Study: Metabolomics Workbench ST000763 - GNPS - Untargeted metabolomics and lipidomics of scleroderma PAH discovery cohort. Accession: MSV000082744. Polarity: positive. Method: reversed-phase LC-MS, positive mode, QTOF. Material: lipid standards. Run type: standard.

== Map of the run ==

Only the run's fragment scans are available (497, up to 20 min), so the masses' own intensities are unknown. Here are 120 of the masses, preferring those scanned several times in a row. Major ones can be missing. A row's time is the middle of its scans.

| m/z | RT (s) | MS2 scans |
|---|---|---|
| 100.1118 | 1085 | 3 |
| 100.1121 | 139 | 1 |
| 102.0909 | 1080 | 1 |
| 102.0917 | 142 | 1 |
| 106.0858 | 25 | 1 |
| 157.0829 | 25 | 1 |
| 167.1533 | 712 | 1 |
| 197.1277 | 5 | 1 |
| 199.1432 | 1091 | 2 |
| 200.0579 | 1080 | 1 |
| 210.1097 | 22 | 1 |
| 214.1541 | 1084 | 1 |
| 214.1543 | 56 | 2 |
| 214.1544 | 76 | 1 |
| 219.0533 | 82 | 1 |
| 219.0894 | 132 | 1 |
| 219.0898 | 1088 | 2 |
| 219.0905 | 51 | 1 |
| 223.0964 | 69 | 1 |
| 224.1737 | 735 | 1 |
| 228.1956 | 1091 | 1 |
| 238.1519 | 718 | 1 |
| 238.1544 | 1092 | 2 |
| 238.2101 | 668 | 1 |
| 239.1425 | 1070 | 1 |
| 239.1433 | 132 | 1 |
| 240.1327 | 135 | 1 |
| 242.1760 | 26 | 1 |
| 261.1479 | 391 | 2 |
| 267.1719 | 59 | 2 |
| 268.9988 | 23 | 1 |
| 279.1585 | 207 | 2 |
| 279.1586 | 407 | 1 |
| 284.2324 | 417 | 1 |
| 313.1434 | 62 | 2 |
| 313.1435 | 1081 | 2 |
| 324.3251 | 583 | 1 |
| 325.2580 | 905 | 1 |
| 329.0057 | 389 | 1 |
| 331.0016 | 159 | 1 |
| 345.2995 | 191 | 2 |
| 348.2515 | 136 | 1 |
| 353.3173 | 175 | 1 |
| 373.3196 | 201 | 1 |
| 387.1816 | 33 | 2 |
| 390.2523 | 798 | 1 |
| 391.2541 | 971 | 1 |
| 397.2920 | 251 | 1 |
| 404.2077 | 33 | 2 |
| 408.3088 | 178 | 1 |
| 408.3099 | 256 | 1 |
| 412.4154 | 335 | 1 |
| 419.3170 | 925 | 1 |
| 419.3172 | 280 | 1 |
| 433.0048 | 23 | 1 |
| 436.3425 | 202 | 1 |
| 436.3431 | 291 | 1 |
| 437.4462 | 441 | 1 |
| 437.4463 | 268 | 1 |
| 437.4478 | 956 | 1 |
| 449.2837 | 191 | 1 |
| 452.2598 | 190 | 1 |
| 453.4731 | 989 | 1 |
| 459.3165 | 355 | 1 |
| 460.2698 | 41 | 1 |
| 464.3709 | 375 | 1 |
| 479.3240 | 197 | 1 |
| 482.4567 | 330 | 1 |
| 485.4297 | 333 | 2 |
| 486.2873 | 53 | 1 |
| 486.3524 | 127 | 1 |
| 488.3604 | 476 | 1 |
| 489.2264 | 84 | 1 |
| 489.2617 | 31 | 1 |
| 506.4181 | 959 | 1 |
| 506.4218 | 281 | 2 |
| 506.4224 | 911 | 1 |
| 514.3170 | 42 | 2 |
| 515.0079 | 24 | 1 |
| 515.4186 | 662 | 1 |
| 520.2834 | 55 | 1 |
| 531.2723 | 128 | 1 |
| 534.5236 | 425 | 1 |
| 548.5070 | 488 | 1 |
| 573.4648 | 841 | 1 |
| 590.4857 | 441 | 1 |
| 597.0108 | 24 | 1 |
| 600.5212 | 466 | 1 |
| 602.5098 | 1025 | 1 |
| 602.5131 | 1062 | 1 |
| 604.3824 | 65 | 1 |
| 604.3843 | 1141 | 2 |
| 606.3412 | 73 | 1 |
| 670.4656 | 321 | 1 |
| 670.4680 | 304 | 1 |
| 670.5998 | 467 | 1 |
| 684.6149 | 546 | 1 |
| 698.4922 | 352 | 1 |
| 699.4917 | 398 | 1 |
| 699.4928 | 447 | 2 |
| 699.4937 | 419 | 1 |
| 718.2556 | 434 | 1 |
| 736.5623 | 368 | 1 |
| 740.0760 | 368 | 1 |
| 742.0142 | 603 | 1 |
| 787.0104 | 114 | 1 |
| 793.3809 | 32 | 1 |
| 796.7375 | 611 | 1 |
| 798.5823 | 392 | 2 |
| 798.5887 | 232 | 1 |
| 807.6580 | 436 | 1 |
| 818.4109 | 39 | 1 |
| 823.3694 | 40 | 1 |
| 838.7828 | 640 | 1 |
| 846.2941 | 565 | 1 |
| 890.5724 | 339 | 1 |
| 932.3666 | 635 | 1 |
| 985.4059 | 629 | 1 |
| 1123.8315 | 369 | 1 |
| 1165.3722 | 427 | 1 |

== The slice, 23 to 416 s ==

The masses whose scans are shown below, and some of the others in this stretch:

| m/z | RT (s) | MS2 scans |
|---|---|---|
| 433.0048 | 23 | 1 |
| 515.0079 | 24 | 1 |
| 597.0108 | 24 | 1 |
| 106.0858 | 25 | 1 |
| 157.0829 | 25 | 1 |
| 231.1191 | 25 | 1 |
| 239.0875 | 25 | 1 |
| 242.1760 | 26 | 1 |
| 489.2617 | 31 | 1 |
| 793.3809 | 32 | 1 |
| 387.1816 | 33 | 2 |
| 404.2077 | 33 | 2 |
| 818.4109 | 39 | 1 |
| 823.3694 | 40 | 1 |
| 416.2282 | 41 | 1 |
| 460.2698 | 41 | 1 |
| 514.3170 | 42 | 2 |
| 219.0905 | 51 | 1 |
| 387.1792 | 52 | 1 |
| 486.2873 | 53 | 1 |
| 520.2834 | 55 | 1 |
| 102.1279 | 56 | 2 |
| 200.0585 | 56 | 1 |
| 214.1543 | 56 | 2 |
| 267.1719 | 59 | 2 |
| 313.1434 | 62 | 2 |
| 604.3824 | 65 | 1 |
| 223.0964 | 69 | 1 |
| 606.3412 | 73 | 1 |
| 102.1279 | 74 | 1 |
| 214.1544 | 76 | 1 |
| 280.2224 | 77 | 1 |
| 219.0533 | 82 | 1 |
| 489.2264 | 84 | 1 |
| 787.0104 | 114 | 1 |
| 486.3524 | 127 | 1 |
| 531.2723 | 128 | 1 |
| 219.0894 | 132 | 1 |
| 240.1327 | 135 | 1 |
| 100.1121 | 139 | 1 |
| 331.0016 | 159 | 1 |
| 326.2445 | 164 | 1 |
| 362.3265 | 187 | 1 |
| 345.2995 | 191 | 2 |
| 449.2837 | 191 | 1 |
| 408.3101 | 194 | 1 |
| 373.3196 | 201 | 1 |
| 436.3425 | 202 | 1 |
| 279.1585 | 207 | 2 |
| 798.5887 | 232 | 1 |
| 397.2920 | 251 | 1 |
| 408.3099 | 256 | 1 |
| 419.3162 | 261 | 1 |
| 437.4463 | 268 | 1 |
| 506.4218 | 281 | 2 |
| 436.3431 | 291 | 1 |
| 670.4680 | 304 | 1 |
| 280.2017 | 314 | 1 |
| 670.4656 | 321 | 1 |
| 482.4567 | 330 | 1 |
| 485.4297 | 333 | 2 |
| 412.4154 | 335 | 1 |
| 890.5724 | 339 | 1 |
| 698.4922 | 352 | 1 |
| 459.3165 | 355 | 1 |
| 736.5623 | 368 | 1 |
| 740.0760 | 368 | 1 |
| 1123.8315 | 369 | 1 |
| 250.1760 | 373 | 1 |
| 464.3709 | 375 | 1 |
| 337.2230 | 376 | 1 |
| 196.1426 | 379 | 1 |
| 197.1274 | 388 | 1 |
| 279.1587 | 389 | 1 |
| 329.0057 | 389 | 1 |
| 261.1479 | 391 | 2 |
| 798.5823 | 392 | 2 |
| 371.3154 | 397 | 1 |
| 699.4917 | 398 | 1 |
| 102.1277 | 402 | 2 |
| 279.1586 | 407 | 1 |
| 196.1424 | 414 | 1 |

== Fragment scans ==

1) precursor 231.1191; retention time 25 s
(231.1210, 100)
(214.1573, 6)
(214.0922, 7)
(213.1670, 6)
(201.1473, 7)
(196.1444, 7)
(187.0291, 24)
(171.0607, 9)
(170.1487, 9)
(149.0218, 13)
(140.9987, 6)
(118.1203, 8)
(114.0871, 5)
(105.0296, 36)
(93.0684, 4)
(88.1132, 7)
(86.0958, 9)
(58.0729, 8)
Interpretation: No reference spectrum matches. No formula scored well. Mass differences fit NH3 to 214.0922. By mass alone: 86.0958 C5H12N+. Often a marker: 86.0958 (leucine or isoleucine immonium); isomers are possible.

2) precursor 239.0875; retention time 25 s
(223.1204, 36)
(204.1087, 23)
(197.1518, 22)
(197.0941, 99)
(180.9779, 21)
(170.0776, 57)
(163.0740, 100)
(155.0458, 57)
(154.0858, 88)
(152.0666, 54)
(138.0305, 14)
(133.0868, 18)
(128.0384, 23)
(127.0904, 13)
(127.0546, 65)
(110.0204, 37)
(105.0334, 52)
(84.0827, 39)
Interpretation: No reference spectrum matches. No formula scored well. By mass alone: 127.0546 C10H7+.

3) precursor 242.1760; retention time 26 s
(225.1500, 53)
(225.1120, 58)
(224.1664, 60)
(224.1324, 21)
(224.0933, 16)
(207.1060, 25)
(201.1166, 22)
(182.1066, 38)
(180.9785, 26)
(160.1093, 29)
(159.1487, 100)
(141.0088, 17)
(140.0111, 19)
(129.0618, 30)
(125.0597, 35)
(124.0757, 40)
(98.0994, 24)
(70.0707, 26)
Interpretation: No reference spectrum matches. No formula scored well. Mass differences fit NH3 to 225.1500, H2O to 224.1664.

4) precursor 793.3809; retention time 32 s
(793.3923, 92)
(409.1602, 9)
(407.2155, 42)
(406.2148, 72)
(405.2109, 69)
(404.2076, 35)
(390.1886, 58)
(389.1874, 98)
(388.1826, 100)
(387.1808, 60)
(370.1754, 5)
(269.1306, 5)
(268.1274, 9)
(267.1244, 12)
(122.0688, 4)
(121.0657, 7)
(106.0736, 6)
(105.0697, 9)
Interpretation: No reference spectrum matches. No formula scored well. By mass alone: 121.0657 C8H9O+, 105.0697 C8H9+.

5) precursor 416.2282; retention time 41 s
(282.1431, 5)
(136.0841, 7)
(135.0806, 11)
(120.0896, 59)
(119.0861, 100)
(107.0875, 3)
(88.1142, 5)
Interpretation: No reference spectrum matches. No formula scored well. By mass alone: 135.0806 C9H11O+, 119.0861 C9H11+.

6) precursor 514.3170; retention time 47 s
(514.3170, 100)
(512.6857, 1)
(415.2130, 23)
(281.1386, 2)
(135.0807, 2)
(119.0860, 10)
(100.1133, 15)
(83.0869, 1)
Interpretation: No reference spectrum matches. No formula scored well. By mass alone: 135.0807 C9H11O+, 119.0860 C9H11+.

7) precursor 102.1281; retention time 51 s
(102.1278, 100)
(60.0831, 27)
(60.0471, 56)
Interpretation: Best ion formula, uncertain: C6H16N+.

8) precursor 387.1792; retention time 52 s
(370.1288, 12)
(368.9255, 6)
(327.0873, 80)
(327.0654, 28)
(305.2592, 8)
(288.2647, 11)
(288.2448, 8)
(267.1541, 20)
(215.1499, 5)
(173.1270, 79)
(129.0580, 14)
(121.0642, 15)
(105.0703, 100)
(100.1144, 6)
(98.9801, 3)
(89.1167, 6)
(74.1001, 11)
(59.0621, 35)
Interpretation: Best ion formula, uncertain: C22H27O6+.

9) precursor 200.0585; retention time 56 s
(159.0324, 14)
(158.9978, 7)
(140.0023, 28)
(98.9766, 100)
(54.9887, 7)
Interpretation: Probably not a sample metabolite as such: calcium adduct ion, CaC7H14NO3+.

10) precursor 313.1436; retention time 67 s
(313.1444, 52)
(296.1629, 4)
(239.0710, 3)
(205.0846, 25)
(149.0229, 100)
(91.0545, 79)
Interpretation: [M+H]+ of C19H20O4; probably Benzyl butyl phthalate, CCCCOC(=O)c1ccccc1C(=O)OCc1ccccc1 or a near isomer.
Ranked candidates for C19H20O4 [M+H]+:
- Benzyl butyl phthalate, CCCCOC(=O)c1ccccc1C(=O)OCc1ccccc1, p=45%
- something else, p=55%
Peak assignments:
- m/z 91.0545 C7H7+
- m/z 149.0229 C8H5O3+
- m/z 313.1444 precursor

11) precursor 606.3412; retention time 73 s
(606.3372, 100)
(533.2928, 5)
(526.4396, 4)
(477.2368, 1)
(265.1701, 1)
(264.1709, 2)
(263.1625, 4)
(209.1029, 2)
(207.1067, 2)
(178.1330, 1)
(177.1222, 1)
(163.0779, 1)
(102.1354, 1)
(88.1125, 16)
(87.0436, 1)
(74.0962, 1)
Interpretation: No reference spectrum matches. No formula scored well. By mass alone: 88.1125 C5H14N+, 74.0962 C4H12N+.

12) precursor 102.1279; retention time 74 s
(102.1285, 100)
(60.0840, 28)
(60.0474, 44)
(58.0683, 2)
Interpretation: Best ion formula, uncertain: C6H16N+.

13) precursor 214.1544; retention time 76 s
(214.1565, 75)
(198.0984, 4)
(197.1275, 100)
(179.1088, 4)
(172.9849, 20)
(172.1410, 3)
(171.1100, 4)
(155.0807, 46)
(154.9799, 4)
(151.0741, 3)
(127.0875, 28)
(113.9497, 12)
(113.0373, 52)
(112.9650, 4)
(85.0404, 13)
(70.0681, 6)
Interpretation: Best ion formula, uncertain: C10H20N3O2+. A better scan would help confirm this.

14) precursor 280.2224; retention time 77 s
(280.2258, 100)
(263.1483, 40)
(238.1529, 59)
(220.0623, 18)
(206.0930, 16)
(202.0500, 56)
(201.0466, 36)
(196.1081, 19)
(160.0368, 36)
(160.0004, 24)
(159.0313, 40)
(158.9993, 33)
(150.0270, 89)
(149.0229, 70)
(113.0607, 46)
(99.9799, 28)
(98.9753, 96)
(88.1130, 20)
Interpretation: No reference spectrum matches. No formula scored well. By mass alone: 88.1130 C5H14N+.

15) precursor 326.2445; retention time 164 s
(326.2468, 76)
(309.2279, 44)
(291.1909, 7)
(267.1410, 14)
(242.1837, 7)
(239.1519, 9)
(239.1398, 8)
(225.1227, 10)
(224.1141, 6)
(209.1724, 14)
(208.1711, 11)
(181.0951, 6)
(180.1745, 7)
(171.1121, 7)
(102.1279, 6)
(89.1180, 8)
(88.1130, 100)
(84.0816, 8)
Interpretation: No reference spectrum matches. No formula scored well. By mass alone: 102.1279 C6H16N+, 84.0816 C5H10N+.

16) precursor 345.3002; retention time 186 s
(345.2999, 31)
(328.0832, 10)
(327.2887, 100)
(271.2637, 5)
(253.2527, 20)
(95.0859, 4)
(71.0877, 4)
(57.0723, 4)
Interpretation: Tentatively the lipid MG 17:0 (C20H40O4, [M+H]+).
Peak assignments:
- m/z 253.2527 C17H33O+ (loss of C3H8O3)
- m/z 271.2637 C17H35O2+ (loss of C3H6O2)
- m/z 327.2887 C20H39O3+ (loss of H2O)
- m/z 345.2999 precursor

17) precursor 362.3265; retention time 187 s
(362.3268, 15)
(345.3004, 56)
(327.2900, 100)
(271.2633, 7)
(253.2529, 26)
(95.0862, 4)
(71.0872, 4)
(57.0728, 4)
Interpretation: Appears at about the same time as scan 16, and the two masses fit one molecule, C20H40O4, as [M+H]+ there and [M+NH4]+ here. Probably MG 17:0, C20H40O4, as [M+NH4]+.
Peak assignments:
- m/z 253.2529 C17H33O+
- m/z 271.2633 C17H35O2+ (loss of C3H9NO2)
- m/z 327.2900 C20H39O3+ (loss of H2O + NH3)
- m/z 345.3004 C20H41O4+ (loss of NH3)
- m/z 362.3268 precursor

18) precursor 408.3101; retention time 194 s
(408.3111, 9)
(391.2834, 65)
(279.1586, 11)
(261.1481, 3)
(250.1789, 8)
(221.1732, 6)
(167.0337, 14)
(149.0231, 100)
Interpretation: C24H42NO4+; most likely C24H38O4 as [M+NH4]+. No structure assigned.
Peak assignments:
- m/z 149.0231 C8H5O3+
- m/z 167.0337 C8H7O4+
- m/z 279.1586 C16H23O4+
- m/z 391.2834 C24H39O4+ (loss of NH3)
- m/z 408.3111 precursor

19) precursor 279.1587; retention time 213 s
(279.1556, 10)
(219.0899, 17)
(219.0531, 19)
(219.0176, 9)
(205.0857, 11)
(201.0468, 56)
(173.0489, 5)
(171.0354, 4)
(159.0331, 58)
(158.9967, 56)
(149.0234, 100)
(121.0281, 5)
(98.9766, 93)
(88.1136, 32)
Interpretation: Probably not a sample metabolite as such: calcium adduct ion, CaC10H27N2O4+.

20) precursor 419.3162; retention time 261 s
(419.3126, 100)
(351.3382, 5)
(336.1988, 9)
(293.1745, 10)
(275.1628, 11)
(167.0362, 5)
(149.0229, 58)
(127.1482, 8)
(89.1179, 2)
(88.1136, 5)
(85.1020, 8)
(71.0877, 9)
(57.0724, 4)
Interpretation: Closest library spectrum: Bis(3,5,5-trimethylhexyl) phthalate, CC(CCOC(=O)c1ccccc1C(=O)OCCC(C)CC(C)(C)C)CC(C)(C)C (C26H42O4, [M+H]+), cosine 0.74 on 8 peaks; too weak to name it. Tentative formulas, best first: C26H43O4+, score 0.48. By mass alone: 127.1482 C9H19+, 85.1020 C6H13+.

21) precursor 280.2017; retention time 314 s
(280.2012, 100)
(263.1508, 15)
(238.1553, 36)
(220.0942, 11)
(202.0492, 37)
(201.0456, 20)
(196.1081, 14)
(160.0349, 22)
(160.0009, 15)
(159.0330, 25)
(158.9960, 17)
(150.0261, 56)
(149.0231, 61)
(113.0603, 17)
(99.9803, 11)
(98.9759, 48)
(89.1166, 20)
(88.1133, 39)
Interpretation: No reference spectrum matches. No formula scored well. Mass differences fit C3H6 to 238.1553. By mass alone: 113.0603 C6H9O2+.

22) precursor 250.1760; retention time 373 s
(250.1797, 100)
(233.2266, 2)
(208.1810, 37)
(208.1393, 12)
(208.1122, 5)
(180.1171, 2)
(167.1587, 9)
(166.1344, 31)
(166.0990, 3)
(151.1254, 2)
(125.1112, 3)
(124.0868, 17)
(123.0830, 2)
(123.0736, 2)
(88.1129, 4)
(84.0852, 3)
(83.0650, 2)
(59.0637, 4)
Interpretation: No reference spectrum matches. No formula scored well. By mass alone: 88.1129 C5H14N+.

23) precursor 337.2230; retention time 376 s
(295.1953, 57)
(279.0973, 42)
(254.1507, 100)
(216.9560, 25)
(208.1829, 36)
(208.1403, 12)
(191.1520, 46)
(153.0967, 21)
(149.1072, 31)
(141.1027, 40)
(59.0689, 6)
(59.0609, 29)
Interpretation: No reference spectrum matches. No formula scored well. By mass alone: 149.1072 C9H13N2+, 141.1027 C7H13N2O+, 59.0609 C2H7N2+.

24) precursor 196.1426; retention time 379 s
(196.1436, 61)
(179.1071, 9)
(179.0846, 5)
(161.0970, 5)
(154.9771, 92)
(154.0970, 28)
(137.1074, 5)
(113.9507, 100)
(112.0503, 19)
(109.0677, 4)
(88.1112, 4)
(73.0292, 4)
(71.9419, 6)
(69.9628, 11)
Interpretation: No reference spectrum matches. No formula scored well. Mass differences fit C3H6 to 154.0970. By mass alone: 154.0970 C7H12N3O+, 112.0503 C4H6N3O+.

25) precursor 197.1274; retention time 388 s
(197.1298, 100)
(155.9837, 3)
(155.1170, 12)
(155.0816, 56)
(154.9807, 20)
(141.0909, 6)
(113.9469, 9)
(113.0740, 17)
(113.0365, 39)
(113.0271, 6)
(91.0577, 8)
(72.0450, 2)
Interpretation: Best ion formula, uncertain: C10H17N2O2+. The call may need more than this one scan.

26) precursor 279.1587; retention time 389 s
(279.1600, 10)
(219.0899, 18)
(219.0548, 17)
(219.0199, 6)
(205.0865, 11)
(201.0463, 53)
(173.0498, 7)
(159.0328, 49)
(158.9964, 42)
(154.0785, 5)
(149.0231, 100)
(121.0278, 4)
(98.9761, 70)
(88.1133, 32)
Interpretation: Probably not a sample metabolite as such: calcium adduct ion, CaC10H27N2O4+.

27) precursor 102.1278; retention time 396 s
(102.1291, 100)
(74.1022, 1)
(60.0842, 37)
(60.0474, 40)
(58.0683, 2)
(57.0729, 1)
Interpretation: Best ion formula, uncertain: C6H16N+.

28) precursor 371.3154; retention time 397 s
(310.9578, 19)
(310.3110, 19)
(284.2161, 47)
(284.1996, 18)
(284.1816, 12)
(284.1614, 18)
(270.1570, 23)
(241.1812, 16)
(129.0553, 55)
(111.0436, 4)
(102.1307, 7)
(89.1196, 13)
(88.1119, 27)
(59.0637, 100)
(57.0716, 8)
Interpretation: Best ion formula, uncertain: C22H43O4+. The call may need more than this one scan.

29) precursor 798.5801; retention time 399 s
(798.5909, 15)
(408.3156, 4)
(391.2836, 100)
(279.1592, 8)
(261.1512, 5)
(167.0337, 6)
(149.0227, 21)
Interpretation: Best ion formula, uncertain: C48H81NO6P+. Another ion of the same compound would help confirm this.

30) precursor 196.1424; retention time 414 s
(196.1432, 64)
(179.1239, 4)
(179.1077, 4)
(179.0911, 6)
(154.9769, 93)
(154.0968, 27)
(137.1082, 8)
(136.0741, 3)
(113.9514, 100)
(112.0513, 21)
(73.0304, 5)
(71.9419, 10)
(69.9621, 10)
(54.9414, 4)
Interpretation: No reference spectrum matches. No formula scored well. Mass differences fit C3H6 to 154.0968.

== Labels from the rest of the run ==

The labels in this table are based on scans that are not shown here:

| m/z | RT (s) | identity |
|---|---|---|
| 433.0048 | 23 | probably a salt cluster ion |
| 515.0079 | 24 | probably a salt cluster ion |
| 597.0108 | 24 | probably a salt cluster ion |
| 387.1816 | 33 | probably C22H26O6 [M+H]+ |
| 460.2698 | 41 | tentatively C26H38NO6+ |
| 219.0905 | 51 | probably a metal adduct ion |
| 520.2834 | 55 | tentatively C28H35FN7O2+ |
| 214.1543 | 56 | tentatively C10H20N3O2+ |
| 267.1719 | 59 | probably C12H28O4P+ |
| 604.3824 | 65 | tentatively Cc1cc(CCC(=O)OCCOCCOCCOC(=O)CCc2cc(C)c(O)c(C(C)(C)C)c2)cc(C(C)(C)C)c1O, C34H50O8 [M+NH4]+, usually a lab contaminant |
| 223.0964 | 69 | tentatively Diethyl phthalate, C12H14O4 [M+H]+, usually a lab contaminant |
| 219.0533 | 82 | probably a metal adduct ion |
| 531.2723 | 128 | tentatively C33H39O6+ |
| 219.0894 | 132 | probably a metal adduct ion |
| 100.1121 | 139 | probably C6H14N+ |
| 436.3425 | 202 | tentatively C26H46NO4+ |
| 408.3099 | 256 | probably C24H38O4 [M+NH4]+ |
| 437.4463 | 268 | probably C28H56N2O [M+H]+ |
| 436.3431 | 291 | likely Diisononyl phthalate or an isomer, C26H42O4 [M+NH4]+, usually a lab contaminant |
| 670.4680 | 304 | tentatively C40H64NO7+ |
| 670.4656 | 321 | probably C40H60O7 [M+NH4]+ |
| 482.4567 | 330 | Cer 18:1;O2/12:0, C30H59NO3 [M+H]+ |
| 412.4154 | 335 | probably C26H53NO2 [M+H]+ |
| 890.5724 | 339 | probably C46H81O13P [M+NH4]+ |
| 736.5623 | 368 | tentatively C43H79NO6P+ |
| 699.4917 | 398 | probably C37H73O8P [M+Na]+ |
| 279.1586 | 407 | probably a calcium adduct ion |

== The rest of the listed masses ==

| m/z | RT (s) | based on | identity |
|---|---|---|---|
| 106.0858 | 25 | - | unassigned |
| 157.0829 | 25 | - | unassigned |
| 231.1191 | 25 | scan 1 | unassigned |
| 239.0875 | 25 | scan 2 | unassigned |
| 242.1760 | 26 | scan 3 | unassigned |
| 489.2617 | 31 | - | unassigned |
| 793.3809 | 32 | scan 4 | unassigned |
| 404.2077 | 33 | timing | probably [M+NH4]+ of the molecule that gives 387.1816 (C22H26O6) |
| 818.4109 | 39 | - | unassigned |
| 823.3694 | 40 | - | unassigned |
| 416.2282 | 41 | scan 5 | unassigned |
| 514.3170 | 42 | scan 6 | unassigned |
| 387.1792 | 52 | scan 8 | tentatively C22H27O6+ |
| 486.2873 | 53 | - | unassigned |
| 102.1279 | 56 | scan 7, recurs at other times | tentatively C6H16N+ (perhaps background, or a peak's tail) |
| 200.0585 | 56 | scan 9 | probably a calcium adduct ion |
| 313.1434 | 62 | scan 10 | likely Benzyl butyl phthalate or an isomer, C19H20O4 [M+H]+, usually a lab contaminant |
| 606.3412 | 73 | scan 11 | unassigned |
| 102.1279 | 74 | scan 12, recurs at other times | tentatively C6H16N+ (perhaps background, or a peak's tail) |
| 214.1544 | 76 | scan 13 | tentatively C10H20N3O2+ |
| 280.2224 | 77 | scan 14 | unassigned |
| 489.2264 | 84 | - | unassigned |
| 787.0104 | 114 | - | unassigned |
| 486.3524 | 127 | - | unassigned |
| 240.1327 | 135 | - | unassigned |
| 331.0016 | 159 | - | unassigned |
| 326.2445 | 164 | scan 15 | unassigned |
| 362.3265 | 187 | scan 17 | likely MG 17:0, C20H40O4 [M+NH4]+ |
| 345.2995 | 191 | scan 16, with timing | probably [M+H]+ of the molecule that gives 362.3265 (likely MG 17:0) |
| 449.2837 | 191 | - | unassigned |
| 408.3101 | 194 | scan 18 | probably C24H38O4 [M+NH4]+ |
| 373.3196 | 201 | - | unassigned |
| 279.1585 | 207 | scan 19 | probably a calcium adduct ion |
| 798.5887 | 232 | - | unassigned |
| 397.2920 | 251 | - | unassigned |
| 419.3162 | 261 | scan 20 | unassigned |
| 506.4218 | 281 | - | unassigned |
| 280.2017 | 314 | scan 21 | unassigned |
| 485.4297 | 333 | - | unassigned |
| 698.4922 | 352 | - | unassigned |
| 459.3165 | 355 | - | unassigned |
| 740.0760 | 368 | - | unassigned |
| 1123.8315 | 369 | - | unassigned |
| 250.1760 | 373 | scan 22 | unassigned |
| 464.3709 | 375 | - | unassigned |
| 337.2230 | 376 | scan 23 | unassigned |
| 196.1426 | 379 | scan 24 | unassigned |
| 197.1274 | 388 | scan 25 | tentatively C10H17N2O2+ |
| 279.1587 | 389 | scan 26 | probably a calcium adduct ion |
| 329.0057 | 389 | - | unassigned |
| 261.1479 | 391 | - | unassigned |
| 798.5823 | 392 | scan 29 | tentatively C48H81NO6P+ |
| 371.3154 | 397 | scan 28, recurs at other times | tentatively C22H43O4+ (perhaps background, or a peak's tail) |
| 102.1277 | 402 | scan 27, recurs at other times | tentatively C6H16N+ (perhaps background, or a peak's tail) |
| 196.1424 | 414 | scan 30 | unassigned |

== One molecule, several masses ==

- At 33 s, 2 masses probably come from one molecule, C22H26O6: 387.1816 [M+H]+ and 404.2077 [M+NH4]+.
- At 187 s, 2 masses probably come from one molecule, likely MG 17:0 (C20H40O4): 362.3265 [M+NH4]+ and 345.2995 [M+H]+.